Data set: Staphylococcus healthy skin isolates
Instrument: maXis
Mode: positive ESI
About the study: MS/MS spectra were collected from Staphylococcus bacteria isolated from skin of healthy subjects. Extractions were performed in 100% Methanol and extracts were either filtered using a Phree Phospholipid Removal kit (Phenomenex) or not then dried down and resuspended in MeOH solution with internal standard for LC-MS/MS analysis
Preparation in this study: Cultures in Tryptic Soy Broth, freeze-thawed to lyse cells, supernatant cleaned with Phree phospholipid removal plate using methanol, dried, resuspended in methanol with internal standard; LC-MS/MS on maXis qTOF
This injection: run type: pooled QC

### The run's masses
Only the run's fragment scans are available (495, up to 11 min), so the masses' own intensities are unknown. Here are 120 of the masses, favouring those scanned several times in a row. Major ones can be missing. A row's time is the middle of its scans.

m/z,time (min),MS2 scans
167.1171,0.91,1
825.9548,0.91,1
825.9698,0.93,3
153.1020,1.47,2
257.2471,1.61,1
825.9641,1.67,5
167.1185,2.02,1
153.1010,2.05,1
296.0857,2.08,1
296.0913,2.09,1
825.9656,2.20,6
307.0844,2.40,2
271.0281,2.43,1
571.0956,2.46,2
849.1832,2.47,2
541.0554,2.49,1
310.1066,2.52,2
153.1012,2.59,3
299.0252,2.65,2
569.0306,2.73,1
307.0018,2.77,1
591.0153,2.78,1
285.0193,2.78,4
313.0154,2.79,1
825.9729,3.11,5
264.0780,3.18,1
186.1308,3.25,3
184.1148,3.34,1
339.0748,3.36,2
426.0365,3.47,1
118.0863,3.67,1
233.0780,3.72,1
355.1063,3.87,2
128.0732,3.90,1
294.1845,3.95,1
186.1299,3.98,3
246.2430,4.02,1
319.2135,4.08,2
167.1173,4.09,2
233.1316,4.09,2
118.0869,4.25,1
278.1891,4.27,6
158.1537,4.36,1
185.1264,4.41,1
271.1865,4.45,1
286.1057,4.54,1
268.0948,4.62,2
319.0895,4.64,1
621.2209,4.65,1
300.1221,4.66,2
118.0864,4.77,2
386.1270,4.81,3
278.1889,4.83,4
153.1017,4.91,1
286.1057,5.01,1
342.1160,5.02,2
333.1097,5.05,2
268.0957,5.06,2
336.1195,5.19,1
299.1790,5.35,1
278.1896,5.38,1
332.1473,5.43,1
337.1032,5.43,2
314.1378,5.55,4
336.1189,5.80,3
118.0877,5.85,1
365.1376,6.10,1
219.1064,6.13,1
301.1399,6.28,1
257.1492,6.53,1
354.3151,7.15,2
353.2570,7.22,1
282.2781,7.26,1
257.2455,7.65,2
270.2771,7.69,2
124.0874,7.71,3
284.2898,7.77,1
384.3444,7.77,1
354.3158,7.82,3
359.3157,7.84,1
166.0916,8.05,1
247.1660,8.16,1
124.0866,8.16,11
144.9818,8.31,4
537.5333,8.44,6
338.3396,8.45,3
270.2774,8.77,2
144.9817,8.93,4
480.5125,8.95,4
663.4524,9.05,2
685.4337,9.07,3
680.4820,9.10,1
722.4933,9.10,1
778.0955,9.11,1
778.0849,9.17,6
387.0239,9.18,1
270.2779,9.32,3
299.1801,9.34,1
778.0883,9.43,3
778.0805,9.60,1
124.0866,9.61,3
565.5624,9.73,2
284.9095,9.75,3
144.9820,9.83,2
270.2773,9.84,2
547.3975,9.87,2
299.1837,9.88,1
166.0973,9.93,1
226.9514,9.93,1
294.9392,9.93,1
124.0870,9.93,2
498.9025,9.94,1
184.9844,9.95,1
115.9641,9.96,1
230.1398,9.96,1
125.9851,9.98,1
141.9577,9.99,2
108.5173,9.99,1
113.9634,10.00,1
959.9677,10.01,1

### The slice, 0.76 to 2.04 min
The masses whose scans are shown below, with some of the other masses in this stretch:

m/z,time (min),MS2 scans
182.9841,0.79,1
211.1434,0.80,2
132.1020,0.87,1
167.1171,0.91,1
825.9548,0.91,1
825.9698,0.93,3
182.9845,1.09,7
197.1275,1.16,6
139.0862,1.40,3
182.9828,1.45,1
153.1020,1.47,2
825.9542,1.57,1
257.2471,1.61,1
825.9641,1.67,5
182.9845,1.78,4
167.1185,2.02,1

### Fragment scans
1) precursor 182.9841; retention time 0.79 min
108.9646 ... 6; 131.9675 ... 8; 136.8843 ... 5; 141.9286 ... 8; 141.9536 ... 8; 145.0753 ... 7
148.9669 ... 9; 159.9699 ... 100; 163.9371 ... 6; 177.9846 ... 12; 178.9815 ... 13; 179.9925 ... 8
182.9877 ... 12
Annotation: Reads as inorganic or metal-containing ion.

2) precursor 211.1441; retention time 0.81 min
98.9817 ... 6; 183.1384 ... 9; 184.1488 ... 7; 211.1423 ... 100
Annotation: Tentative composition C11H19N2O2+.

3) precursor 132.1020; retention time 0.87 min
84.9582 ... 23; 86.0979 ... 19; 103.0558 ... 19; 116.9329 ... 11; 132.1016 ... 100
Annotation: Likely formula C6H13NO2 ([M+H]+, ion C6H14NO2+).

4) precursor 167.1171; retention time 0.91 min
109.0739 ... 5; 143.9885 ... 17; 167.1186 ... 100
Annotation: Tentative composition C9H15N2O+. This scan alone may not settle the call.

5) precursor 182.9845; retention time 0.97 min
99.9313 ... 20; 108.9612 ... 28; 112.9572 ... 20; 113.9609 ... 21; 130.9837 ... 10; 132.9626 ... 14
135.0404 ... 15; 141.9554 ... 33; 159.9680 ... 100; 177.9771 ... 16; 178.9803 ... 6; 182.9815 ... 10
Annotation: Reads as inorganic or metal-containing ion. This scan alone may not settle the call.

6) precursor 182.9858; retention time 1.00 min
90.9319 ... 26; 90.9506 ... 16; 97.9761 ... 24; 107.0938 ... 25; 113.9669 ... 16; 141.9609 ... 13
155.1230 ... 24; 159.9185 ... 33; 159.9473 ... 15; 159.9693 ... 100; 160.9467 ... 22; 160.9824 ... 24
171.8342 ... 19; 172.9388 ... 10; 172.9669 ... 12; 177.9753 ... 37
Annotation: Reads as inorganic or metal-containing ion. This scan alone may not settle the call.

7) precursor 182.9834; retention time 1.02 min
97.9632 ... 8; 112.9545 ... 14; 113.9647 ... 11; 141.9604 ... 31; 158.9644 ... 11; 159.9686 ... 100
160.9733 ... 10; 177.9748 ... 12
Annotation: Reads as inorganic or metal-containing ion.

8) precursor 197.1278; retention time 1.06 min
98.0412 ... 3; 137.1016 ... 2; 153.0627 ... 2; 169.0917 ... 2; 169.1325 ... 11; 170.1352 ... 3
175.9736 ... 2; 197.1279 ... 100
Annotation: Tentative composition C10H17N2O2+. This scan alone may not settle the call.

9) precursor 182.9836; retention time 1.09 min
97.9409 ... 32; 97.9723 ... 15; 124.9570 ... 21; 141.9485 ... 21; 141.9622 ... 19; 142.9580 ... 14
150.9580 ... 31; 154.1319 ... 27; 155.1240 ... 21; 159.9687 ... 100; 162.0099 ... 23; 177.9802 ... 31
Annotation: Reads as inorganic or metal-containing ion. This scan alone may not settle the call.

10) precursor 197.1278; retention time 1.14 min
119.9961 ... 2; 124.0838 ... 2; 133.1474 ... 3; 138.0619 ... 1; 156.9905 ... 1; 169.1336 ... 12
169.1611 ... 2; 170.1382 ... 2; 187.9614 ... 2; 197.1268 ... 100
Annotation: Tentative composition C10H17N2O2+. This scan alone may not settle the call.

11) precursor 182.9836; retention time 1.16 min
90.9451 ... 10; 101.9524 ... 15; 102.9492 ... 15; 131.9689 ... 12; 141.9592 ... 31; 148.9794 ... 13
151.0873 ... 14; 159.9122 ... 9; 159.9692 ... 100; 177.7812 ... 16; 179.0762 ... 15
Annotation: Reads as inorganic or metal-containing ion. This scan alone may not settle the call.

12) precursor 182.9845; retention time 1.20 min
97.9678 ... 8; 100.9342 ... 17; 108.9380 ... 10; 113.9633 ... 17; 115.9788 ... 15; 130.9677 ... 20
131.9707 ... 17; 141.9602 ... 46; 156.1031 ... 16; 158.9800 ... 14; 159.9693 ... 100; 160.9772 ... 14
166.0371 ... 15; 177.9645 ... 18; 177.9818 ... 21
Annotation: Reads as inorganic or metal-containing ion.

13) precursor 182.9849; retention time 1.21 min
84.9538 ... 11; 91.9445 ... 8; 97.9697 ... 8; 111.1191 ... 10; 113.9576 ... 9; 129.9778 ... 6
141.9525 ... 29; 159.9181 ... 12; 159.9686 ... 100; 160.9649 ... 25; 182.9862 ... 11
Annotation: Tentative composition C9H4NaOS+. This scan alone may not settle the call. Some main peaks are unassigned, so the spectrum may be mixed.

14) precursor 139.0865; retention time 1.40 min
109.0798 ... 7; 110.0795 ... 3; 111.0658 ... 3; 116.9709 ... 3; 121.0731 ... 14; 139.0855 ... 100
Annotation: Likely formula C7H10N2O ([M+H]+, ion C7H11N2O+).

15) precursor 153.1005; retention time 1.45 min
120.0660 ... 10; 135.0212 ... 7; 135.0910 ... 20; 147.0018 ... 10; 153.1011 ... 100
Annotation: Tentative composition C8H13N2O+. This scan alone may not settle the call.

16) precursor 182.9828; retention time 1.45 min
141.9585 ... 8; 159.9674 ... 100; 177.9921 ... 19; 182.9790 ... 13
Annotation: Reads as inorganic or metal-containing ion. This scan alone may not settle the call.

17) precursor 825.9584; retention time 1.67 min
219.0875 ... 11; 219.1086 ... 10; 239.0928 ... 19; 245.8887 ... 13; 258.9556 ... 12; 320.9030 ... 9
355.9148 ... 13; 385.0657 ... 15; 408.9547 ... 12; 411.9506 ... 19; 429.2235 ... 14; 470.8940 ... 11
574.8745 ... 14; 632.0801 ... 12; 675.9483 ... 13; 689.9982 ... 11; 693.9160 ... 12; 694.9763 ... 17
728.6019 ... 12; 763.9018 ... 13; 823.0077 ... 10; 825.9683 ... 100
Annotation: Losses from the precursor: C5H8O4 to 693.9160.

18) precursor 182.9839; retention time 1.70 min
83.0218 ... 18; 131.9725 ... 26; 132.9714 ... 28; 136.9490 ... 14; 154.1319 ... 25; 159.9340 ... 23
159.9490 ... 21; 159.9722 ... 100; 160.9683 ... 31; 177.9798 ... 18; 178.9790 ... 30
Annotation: Reads as inorganic or metal-containing ion. This scan alone may not settle the call.

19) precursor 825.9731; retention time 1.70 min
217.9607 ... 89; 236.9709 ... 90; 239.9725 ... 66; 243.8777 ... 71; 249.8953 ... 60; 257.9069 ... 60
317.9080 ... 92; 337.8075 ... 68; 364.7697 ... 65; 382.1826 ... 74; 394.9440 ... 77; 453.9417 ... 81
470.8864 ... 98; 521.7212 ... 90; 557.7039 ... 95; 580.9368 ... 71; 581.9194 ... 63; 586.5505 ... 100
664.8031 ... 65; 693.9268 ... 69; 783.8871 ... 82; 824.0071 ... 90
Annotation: Losses from the precursor: C5H8O4 to 693.9268.

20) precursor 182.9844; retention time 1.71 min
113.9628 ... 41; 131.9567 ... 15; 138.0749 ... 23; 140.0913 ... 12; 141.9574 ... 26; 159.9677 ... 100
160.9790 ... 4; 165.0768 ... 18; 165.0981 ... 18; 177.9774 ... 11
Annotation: Reads as inorganic or metal-containing ion.

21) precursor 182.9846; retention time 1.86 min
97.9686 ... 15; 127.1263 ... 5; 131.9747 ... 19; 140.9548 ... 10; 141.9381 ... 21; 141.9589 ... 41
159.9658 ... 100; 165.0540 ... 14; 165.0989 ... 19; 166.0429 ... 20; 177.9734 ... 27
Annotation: Reads as inorganic or metal-containing ion. This scan alone may not settle the call.

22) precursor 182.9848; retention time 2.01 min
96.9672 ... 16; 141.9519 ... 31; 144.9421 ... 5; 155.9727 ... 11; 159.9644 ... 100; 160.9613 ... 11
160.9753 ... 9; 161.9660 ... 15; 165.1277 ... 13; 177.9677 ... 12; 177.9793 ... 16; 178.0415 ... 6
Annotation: Reads as inorganic or metal-containing ion. This scan alone may not settle the call.

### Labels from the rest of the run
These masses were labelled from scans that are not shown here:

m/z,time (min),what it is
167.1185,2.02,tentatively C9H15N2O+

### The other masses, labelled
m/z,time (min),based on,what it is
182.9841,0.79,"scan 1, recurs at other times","probably an inorganic or metal-containing ion (perhaps background, or a peak's tail)"
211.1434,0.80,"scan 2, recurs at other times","tentatively C11H19N2O2+ (perhaps background, or a peak's tail)"
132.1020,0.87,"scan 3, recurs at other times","probably C6H13NO2 [M+H]+ (perhaps background, or a peak's tail)"
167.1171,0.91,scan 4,tentatively C9H15N2O+
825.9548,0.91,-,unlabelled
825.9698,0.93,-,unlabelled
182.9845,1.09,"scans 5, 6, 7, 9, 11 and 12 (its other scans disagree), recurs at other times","probably an inorganic or metal-containing ion (perhaps background, or a peak's tail)"
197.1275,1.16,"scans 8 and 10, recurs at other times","tentatively C10H17N2O2+ (perhaps background, or a peak's tail)"
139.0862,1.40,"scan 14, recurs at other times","probably C7H10N2O [M+H]+ (perhaps background, or a peak's tail)"
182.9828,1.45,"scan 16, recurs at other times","probably an inorganic or metal-containing ion (perhaps background, or a peak's tail)"
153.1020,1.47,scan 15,tentatively C8H13N2O+
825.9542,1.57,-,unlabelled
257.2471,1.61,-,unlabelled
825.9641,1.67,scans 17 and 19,unlabelled
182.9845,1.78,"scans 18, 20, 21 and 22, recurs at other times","probably an inorganic or metal-containing ion (perhaps background, or a peak's tail)"